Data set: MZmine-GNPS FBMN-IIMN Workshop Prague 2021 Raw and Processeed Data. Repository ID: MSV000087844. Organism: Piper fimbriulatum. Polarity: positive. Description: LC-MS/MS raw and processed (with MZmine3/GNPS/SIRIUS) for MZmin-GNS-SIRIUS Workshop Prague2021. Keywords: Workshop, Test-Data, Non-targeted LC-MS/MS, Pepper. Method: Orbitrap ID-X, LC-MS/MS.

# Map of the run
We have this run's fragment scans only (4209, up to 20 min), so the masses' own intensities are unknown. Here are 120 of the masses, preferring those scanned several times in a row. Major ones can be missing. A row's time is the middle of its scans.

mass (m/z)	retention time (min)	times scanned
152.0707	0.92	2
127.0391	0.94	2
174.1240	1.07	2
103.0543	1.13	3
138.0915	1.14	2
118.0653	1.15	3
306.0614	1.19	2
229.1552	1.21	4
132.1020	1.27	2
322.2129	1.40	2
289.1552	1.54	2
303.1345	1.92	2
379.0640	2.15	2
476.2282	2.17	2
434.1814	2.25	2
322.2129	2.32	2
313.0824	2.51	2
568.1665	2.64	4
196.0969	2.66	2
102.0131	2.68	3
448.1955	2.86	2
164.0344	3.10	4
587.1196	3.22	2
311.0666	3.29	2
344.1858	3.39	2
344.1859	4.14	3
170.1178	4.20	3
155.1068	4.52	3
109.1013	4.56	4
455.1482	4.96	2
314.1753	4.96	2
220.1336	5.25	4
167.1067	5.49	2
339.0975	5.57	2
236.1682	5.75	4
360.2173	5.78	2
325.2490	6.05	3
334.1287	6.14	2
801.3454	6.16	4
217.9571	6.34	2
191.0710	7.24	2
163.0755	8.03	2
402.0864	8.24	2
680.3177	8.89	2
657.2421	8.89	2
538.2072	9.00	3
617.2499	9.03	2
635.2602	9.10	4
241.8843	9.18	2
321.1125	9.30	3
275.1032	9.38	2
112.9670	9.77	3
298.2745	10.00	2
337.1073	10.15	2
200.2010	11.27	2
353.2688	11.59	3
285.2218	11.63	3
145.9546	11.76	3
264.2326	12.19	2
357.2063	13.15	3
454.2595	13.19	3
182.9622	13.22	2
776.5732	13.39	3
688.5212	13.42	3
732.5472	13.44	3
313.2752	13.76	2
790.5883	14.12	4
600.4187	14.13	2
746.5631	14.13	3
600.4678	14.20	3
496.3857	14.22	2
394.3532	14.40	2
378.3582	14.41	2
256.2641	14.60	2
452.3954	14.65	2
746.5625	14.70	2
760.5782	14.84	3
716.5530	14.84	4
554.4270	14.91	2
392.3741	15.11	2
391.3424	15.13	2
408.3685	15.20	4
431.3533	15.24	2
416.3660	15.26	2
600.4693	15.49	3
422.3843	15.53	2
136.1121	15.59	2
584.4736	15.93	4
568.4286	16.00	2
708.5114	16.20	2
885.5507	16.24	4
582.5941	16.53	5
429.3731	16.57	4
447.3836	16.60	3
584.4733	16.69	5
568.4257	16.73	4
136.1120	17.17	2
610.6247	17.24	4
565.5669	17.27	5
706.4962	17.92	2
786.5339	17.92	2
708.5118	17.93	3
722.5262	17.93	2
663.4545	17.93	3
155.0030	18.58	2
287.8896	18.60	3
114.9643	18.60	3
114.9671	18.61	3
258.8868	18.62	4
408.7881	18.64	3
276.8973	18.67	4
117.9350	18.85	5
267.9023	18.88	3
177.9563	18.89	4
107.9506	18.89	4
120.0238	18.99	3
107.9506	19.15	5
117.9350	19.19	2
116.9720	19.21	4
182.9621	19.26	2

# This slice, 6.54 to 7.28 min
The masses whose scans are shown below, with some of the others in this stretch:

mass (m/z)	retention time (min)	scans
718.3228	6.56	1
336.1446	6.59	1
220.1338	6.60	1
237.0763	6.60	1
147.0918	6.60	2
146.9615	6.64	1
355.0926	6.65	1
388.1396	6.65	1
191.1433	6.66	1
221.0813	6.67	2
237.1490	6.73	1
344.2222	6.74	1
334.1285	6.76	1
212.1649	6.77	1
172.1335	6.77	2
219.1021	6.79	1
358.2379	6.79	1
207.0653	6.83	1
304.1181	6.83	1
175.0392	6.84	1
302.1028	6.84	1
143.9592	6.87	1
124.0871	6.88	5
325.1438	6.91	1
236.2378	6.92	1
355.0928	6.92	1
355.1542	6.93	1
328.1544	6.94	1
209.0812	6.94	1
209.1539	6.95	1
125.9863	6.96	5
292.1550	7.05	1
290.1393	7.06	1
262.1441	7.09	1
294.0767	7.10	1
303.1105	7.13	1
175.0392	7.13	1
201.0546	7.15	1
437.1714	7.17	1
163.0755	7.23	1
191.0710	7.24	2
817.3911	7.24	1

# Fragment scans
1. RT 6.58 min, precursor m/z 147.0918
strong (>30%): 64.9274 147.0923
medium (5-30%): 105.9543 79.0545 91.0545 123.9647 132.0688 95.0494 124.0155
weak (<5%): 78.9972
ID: Tentative composition C9H11N2+. This spectrum alone may not be enough to confirm it. Some main peaks are unassigned, so the spectrum may be mixed.

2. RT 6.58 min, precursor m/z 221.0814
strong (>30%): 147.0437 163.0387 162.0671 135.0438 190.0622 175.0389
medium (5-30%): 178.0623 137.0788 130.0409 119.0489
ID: Ion formula C12H13O4+; adduct and structure open. Class: Cinnamic acids and derivatives.
Annotated peaks: m/z 190.0622 C11H10O3+• | m/z 178.0623 C10H10O3+• | m/z 175.0389 C10H7O3+ (loss of C2H6O) | m/z 163.0387 C9H7O3+ (loss of C3H6O) | m/z 162.0671 C10H10O2+• | m/z 147.0437 C9H7O2+ (loss of C3H6O2) | m/z 135.0438 C8H7O2+ (loss of C4H6O2) | m/z 130.0409 C9H6O+• | m/z 119.0489 C8H7O+

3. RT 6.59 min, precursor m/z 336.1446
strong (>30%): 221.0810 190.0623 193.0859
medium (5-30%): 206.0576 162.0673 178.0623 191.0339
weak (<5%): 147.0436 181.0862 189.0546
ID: Ion formula C17H22NO6+; adduct and structure open.
Annotated peaks: m/z 221.0810 C12H13O4+ | m/z 206.0576 C11H10O4+• | m/z 193.0859 C11H13O3+ | m/z 191.0339 C10H7O4+ | m/z 190.0623 C11H10O3+• | m/z 147.0436 C9H7O2+

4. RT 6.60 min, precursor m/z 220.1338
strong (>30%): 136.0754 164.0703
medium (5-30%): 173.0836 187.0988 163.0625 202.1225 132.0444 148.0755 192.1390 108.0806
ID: C13H18NO2+; most likely C13H17NO2 as [M+H]+. No structure assigned.
Annotated peaks: m/z 202.1225 C13H16NO+ (loss of H2O) | m/z 187.0988 C12H13NO+• | m/z 173.0836 C11H11NO+• | m/z 164.0703 C9H10NO2+ (loss of C4H8) | m/z 148.0755 C9H10NO+ (loss of C4H8O) | m/z 136.0754 C8H10NO+ (loss of C5H8O) | m/z 132.0444 C8H6NO+ (loss of C5H12O) | m/z 108.0806 C7H10N+

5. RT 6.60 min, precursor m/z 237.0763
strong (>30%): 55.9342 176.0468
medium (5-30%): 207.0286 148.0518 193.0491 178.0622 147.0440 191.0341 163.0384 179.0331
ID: Ion formula C12H13O5+; adduct and structure open.
Annotated peaks: m/z 207.0286 C10H7O5+ (loss of C2H6) | m/z 193.0491 C10H9O4+ (loss of C2H4O) | m/z 191.0341 C10H7O4+ (loss of C2H6O) | m/z 179.0331 C9H7O4+ (loss of C3H6O) | m/z 178.0622 C10H10O3+• | m/z 176.0468 C10H8O3+• | m/z 163.0384 C9H7O3+ (loss of C3H6O2) | m/z 148.0518 C9H8O2+• | m/z 147.0440 C9H7O2+ (loss of C3H6O3)

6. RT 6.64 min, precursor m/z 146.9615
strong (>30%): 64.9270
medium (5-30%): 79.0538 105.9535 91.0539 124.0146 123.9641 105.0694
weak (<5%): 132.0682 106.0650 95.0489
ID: No annotation.

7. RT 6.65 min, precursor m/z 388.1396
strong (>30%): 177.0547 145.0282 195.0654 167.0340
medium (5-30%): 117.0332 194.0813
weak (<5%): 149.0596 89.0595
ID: Tentative composition C20H22NO7+.
Annotated peaks: m/z 195.0654 C10H11O4+ | m/z 194.0813 C10H12NO3+ | m/z 177.0547 C10H9O3+ | m/z 167.0340 C8H7O4+ | m/z 145.0282 C9H5O2+ | m/z 117.0332 C8H5O+

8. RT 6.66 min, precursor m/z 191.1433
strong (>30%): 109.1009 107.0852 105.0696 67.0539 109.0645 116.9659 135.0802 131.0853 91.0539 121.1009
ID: Ion formula C13H19O+; adduct and structure open.
Annotated peaks: m/z 135.0802 C9H11O+ (loss of C4H8) | m/z 131.0853 C10H11+ (loss of C3H8O) | m/z 121.1009 C9H13+ (loss of C4H6O) | m/z 109.1009 C8H13+ (loss of C5H6O) | m/z 109.0645 C7H9O+ (loss of C6H10) | m/z 107.0852 C8H11+ (loss of C5H8O) | m/z 105.0696 C8H9+ (loss of C5H10O) | m/z 91.0539 C7H7+ | m/z 67.0539 C5H7+
Chance of each structure for C13H18O [M+H]+: 4-(2,6,6-trimethylcyclohex-2-en-1-ylidene)but-3-en-2-one, CC(=O)C=C=C1C(C)=CCCC1(C)C (23%) | 4-(6,6-dimethyl-2-bicyclo[3.1.1]hept-2-enyl)but-3-en-2-one, CC(=O)C=CC1=CCC2CC1C2(C)C (15%) | something else (62%)

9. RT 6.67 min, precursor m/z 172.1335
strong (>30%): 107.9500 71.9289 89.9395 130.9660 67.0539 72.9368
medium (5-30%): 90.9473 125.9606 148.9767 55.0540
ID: Tentative composition C9H18NO2+. This ion alone may not settle the call. Some main peaks are unassigned, so the spectrum may be mixed.

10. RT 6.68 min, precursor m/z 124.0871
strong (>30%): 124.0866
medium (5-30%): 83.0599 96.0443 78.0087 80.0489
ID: Ion formula C6H10N3+; adduct and structure open.
Annotated peaks: m/z 124.0866 C6H10N3+ precursor | m/z 83.0599 C4H7N2+ (loss of C2H3N) | m/z 80.0489 C5H6N+ (loss of CH4N2)

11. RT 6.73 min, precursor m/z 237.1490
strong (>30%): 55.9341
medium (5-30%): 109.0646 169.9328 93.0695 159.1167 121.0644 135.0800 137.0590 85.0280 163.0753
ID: C14H21O3+; most likely C14H20O3 as [M+H]+. No structure assigned.
Annotated peaks: m/z 163.0753 C10H11O2+ (loss of C4H10O) | m/z 159.1167 C12H15+ (loss of C2H6O3) | m/z 137.0590 C8H9O2+ | m/z 135.0800 C9H11O+ | m/z 121.0644 C8H9O+ | m/z 109.0646 C7H9O+ | m/z 93.0695 C7H9+ | m/z 85.0280 C4H5O2+

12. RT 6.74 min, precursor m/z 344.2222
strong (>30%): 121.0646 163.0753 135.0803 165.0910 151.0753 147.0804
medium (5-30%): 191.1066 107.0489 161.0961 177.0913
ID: Tentative composition C21H30NO3+.
Annotated peaks: m/z 191.1066 C12H15O2+ | m/z 177.0913 C11H13O2+ | m/z 165.0910 C10H13O2+ | m/z 163.0753 C10H11O2+ | m/z 161.0961 C11H13O+ | m/z 151.0753 C9H11O2+ | m/z 147.0804 C10H11O+ | m/z 135.0803 C9H11O+ | m/z 121.0646 C8H9O+ | m/z 107.0489 C7H7O+

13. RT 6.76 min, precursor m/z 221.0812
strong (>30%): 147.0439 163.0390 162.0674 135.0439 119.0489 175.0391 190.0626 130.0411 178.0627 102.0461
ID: Ion formula C12H13O4+; adduct and structure open.
Annotated peaks: m/z 190.0626 C11H10O3+• | m/z 178.0627 C10H10O3+• | m/z 175.0391 C10H7O3+ (loss of C2H6O) | m/z 163.0390 C9H7O3+ (loss of C3H6O) | m/z 162.0674 C10H10O2+• | m/z 147.0439 C9H7O2+ (loss of C3H6O2) | m/z 135.0439 C8H7O2+ (loss of C4H6O2) | m/z 130.0411 C9H6O+• | m/z 119.0489 C8H7O+ | m/z 102.0461 C8H6+•

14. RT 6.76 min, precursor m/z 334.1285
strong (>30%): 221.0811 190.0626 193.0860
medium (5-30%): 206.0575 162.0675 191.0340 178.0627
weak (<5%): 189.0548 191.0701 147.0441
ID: Ion formula C17H20NO6+; adduct and structure open.
Annotated peaks: m/z 221.0811 C12H13O4+ | m/z 206.0575 C11H10O4+• | m/z 193.0860 C11H13O3+ | m/z 191.0701 C11H11O3+ | m/z 191.0340 C10H7O4+ | m/z 190.0626 C11H10O3+• | m/z 189.0548 C11H9O3+ | m/z 147.0441 C9H7O2+

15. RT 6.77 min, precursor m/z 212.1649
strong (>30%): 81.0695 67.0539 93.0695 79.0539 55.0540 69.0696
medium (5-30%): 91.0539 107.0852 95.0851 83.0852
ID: Ion formula C12H22NO2+; adduct and structure open.
Annotated peaks: m/z 107.0852 C8H11+ | m/z 95.0851 C7H11+ | m/z 93.0695 C7H9+ | m/z 91.0539 C7H7+ | m/z 83.0852 C6H11+ | m/z 81.0695 C6H9+ | m/z 79.0539 C6H7+ | m/z 69.0696 C5H9+ | m/z 67.0539 C5H7+ | m/z 55.0540 C4H7+

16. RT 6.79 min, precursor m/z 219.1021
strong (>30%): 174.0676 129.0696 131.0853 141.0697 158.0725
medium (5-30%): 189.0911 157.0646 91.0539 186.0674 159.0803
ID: Ion formula C13H15O3+; adduct and structure open.
Annotated peaks: m/z 189.0911 C12H13O2+ (loss of CH2O) | m/z 186.0674 C12H10O2+• | m/z 174.0676 C11H10O2+• | m/z 159.0803 C11H11O+ (loss of C2H4O2) | m/z 158.0725 C11H10O+• | m/z 157.0646 C11H9O+ (loss of C2H6O2) | m/z 141.0697 C11H9+ (loss of C2H6O3) | m/z 131.0853 C10H11+ (loss of C3H4O3) | m/z 129.0696 C10H9+ (loss of C3H6O3) | m/z 91.0539 C7H7+

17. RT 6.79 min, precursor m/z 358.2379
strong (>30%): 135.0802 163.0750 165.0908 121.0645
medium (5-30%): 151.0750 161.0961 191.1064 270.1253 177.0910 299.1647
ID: Ion formula C22H32NO3+; adduct and structure open.
Annotated peaks: m/z 270.1253 C17H18O3+• | m/z 191.1064 C12H15O2+ | m/z 177.0910 C11H13O2+ | m/z 165.0908 C10H13O2+ | m/z 163.0750 C10H11O2+ | m/z 161.0961 C11H13O+ | m/z 151.0750 C9H11O2+ | m/z 135.0802 C9H11O+ | m/z 121.0645 C8H9O+

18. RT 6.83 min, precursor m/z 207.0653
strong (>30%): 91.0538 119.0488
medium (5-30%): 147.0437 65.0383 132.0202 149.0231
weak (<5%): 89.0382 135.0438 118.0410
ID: Ion formula C11H11O4+; adduct and structure open.
Annotated peaks: m/z 149.0231 C8H5O3+ (loss of C3H6O) | m/z 147.0437 C9H7O2+ (loss of C2H4O2) | m/z 119.0488 C8H7O+ (loss of C3H4O3) | m/z 91.0538 C7H7+ | m/z 89.0382 C7H5+ | m/z 65.0383 C5H5+

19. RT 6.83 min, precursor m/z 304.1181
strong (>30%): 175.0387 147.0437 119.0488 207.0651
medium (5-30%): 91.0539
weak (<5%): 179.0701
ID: Ion formula C16H18NO5+; adduct and structure open.
Annotated peaks: m/z 207.0651 C11H11O4+ (loss of C5H7NO) | m/z 175.0387 C10H7O3+ | m/z 147.0437 C9H7O2+ | m/z 119.0488 C8H7O+ | m/z 91.0539 C7H7+

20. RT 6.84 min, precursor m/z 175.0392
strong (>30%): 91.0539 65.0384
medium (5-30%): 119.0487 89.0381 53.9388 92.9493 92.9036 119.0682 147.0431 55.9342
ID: Ion formula C10H7O3+; adduct and structure open. May be an in-source fragment.
Annotated peaks: m/z 147.0431 C9H7O2+ (loss of CO) | m/z 119.0487 C8H7O+ (loss of C2O2) | m/z 91.0539 C7H7+ (loss of C3O3) | m/z 89.0381 C7H5+ (loss of C3H2O3)

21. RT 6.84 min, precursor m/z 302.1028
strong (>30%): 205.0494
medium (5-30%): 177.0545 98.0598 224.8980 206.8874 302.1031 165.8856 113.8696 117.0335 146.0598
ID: C16H16NO5+; most likely C16H15NO5 as [M+H]+. No structure assigned.
Annotated peaks: m/z 302.1031 C16H16NO5+ precursor | m/z 205.0494 C11H9O4+ (loss of C5H7NO) | m/z 177.0545 C10H9O3+ | m/z 146.0598 C9H8NO+ | m/z 117.0335 C8H5O+ | m/z 98.0598 C5H8NO+
Chance of each structure for C16H15NO5 [M+H]+: COc1cc(C=CC(=O)N2CCC=CC2=O)cc2c1OCO2 (45%) | something else (55%)

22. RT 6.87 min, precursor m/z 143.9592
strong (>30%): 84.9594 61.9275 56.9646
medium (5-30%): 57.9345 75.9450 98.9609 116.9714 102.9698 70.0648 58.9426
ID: Likely inorganic or metal-containing ion.

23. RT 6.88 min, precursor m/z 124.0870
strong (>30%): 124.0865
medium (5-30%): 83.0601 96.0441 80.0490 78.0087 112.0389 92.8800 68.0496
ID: Ion formula C6H10N3+; adduct and structure open.
Annotated peaks: m/z 124.0865 C6H10N3+ precursor | m/z 83.0601 C4H7N2+ (loss of C2H3N) | m/z 80.0490 C5H6N+ (loss of CH4N2) | m/z 68.0496 C4H6N+ (loss of C2H4N2)

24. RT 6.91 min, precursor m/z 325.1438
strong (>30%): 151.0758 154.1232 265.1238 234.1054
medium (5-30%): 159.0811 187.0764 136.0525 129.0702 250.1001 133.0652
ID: Tentative composition C20H21O4+. May be an in-source fragment.

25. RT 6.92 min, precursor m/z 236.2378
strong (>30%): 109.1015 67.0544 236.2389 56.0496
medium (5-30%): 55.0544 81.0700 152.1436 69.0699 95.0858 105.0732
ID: Candidate ion formulas, none certain: C16H30N+ 0.80. Assuming C16H30N+: assigned product ions: 152.1436 C10H18N+, 109.1015 C8H13+, 95.0858 C7H11+, 81.0700 C6H9+, 69.0699 C5H9+, 67.0544 C5H7+, 56.0496 C3H6N+, 55.0544 C4H7+.

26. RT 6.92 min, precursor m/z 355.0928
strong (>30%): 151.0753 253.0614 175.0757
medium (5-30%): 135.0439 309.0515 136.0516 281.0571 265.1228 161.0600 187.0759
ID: Probably not a sample metabolite as such: calcium adduct ion, CaC12H19N4O6+.

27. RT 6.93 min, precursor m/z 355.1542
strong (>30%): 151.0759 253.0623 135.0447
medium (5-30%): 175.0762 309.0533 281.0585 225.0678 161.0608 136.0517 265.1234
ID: Ion formula C21H23O5+; adduct and structure open. A better scan would help confirm this.

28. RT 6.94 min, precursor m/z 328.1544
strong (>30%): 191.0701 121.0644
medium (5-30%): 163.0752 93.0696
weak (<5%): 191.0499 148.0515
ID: Ion formula C19H22NO4+; adduct and structure open. Class: Cinnamic acids and derivatives.
Annotated peaks: m/z 191.0701 C11H11O3+ | m/z 163.0752 C10H11O2+ | m/z 121.0644 C8H9O+ | m/z 93.0696 C7H9+

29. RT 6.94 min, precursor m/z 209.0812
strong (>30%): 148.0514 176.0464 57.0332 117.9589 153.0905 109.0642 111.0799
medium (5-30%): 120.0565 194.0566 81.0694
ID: C11H13O4+; most likely C11H12O4 as [M+H]+. No structure assigned.
Annotated peaks: m/z 194.0566 C10H10O4+• | m/z 176.0464 C10H8O3+• | m/z 153.0905 C9H13O2+ (loss of C2O2) | m/z 148.0514 C9H8O2+• | m/z 120.0565 C8H8O+• | m/z 111.0799 C7H11O+ (loss of C4H2O3) | m/z 109.0642 C7H9O+ | m/z 81.0694 C6H9+ | m/z 57.0332 C3H5O+

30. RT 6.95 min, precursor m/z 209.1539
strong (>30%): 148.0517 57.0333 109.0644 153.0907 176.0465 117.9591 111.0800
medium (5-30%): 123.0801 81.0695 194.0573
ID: C13H21O2+; most likely C13H20O2 as [M+H]+. No structure assigned.
Annotated peaks: m/z 153.0907 C9H13O2+ (loss of C4H8) | m/z 123.0801 C8H11O+ (loss of C5H10O) | m/z 111.0800 C7H11O+ (loss of C6H10O) | m/z 109.0644 C7H9O+ | m/z 81.0695 C6H9+ | m/z 57.0333 C3H5O+

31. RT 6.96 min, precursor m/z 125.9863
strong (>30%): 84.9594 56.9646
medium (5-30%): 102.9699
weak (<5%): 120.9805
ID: Probably not a sample metabolite as such: calcium adduct ion, CaC3H4NO2+.

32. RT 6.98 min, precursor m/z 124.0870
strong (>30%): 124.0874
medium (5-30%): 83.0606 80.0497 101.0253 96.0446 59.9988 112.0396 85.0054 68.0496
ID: Ion formula C6H10N3+; adduct and structure open.
Annotated peaks: m/z 124.0874 C6H10N3+ precursor | m/z 83.0606 C4H7N2+ (loss of C2H3N) | m/z 80.0497 C5H6N+ (loss of CH4N2) | m/z 68.0496 C4H6N+ (loss of C2H4N2)

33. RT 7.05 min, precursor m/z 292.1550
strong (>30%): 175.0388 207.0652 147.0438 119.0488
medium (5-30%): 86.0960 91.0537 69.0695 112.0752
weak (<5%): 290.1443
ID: Ion formula C16H22NO4+; adduct and structure open.
Annotated peaks: m/z 207.0652 C11H11O4+ (loss of C5H11N) | m/z 175.0388 C10H7O3+ | m/z 147.0438 C9H7O2+ | m/z 119.0488 C8H7O+ | m/z 112.0752 C6H10NO+ | m/z 91.0537 C7H7+ | m/z 86.0960 C5H12N+ | m/z 69.0695 C5H9+

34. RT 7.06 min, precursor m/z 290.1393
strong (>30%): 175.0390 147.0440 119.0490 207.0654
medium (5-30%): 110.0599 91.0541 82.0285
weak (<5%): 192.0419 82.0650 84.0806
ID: C16H20NO4+; most likely C16H19NO4 as [M+H]+. No structure assigned.
Annotated peaks: m/z 207.0654 C11H11O4+ (loss of C5H9N) | m/z 175.0390 C10H7O3+ | m/z 147.0440 C9H7O2+ | m/z 119.0490 C8H7O+ | m/z 110.0599 C6H8NO+ | m/z 91.0541 C7H7+ | m/z 84.0806 C5H10N+ | m/z 82.0650 C5H8N+ | m/z 82.0285 C4H4NO+
Chance of each structure for C16H19NO4 [M+H]+: COc1cc(C=CC(=O)N2C=CCCC2)cc(OC)c1O (in silico) (16%) | something else (84%)

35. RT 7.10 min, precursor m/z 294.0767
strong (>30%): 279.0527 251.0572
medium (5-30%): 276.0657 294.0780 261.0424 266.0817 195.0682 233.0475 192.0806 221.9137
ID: C17H12NO4+; most likely C17H11NO4 as [M+H]+. No structure assigned.
Annotated peaks: m/z 294.0780 C17H12NO4+ precursor | m/z 279.0527 C16H9NO4+• | m/z 276.0657 C17H10NO3+ (loss of H2O) | m/z 251.0572 C15H9NO3+• | m/z 195.0682 C13H9NO+• | m/z 192.0806 C14H10N+

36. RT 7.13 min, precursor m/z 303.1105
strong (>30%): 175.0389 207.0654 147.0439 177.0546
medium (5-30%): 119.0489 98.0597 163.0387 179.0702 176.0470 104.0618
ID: Tentative composition C13H19O8+.
Annotated peaks: m/z 207.0654 C11H11O4+ | m/z 179.0702 C10H11O3+ | m/z 177.0546 C10H9O3+ | m/z 176.0470 C10H8O3+• | m/z 175.0389 C10H7O3+ | m/z 163.0387 C9H7O3+ | m/z 147.0439 C9H7O2+ | m/z 119.0489 C8H7O+ | m/z 104.0618 C8H8+•

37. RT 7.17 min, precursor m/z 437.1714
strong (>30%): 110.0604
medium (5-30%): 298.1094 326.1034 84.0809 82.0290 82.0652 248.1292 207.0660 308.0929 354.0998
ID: By mass alone: 110.0604 C6H8NO+, 84.0809 C5H10N+, 82.0652 C5H8N+, 82.0290 C4H4NO+. Commonly read as 84.0809 (lysine or pipecolate immonium), though other structures fit.

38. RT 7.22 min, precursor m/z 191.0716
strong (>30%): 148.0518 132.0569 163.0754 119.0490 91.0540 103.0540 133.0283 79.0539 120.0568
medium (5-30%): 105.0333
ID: Mass differences fit CO to 163.0754. By mass alone: 103.0540 C8H7+, 91.0540 C7H7+, 79.0539 C6H7+. Commonly read as 91.0540 (benzyl or tropylium), though other structures fit.

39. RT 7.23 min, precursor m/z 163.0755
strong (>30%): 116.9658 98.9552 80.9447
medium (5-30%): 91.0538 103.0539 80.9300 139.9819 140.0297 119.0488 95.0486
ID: Ion formula C10H11O2+; adduct and structure open. May be an in-source fragment. Some main peaks are unassigned, so the spectrum may be mixed.

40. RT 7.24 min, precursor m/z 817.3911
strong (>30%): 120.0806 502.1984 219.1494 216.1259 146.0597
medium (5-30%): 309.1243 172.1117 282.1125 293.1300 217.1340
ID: Tentative composition C46H53N6O8+.
Annotated peaks: m/z 309.1243 C21H15N3+• | m/z 282.1125 C17H16NO3+ | m/z 219.1494 C13H19N2O+ | m/z 216.1259 C13H16N2O+• | m/z 172.1117 C12H14N+ | m/z 146.0597 C9H8NO+ | m/z 120.0806 C8H10N+

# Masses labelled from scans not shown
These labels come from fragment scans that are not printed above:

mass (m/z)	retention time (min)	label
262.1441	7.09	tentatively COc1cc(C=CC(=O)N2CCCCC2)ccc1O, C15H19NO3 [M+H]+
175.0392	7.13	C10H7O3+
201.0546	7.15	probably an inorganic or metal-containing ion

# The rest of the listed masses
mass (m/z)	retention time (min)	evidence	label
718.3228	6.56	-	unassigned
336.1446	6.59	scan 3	C17H22NO6+
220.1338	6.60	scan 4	probably C13H17NO2 [M+H]+
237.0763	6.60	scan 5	C12H13O5+
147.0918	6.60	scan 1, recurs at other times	tentatively C9H11N2+ (the spectrum may be mixed) (perhaps background, or a peak's tail)
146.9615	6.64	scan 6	unassigned
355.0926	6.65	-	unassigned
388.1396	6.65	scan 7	tentatively C20H22NO7+
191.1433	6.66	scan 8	C13H19O+
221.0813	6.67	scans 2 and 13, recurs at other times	C12H13O4+ (perhaps background, or a peak's tail)
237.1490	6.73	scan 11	probably C14H20O3 [M+H]+
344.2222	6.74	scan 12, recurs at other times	tentatively C21H30NO3+ (perhaps background, or a peak's tail)
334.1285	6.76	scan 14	C17H20NO6+
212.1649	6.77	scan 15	C12H22NO2+
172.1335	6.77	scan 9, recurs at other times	tentatively C9H18NO2+ (the spectrum may be mixed) (perhaps background, or a peak's tail)
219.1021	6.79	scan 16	C13H15O3+
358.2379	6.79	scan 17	C22H32NO3+
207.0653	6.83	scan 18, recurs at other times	C11H11O4+ (perhaps background, or a peak's tail)
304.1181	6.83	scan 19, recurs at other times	C16H18NO5+ (perhaps background, or a peak's tail)
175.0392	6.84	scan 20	probably C10H7O3+
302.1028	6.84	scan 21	probably C16H15NO5 [M+H]+
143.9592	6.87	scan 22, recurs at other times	probably an inorganic or metal-containing ion (perhaps background, or a peak's tail)
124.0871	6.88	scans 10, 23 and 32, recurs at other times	C6H10N3+ (perhaps background, or a peak's tail)
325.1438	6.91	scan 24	tentatively C20H21O4+
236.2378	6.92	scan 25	unassigned
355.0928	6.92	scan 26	probably a calcium adduct ion
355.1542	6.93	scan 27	probably C21H23O5+
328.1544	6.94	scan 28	C19H22NO4+
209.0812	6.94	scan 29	probably C11H12O4 [M+H]+
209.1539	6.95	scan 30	probably C13H20O2 [M+H]+
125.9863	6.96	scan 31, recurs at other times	probably a calcium adduct ion (perhaps background, or a peak's tail)
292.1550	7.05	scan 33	C16H22NO4+
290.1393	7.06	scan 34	probably C16H19NO4 [M+H]+
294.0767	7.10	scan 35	probably C17H11NO4 [M+H]+
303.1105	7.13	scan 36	tentatively C13H19O8+
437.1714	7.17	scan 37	unassigned
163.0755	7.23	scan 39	probably C10H11O2+ (the spectrum may be mixed)
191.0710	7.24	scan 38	unassigned
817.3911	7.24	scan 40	tentatively C46H53N6O8+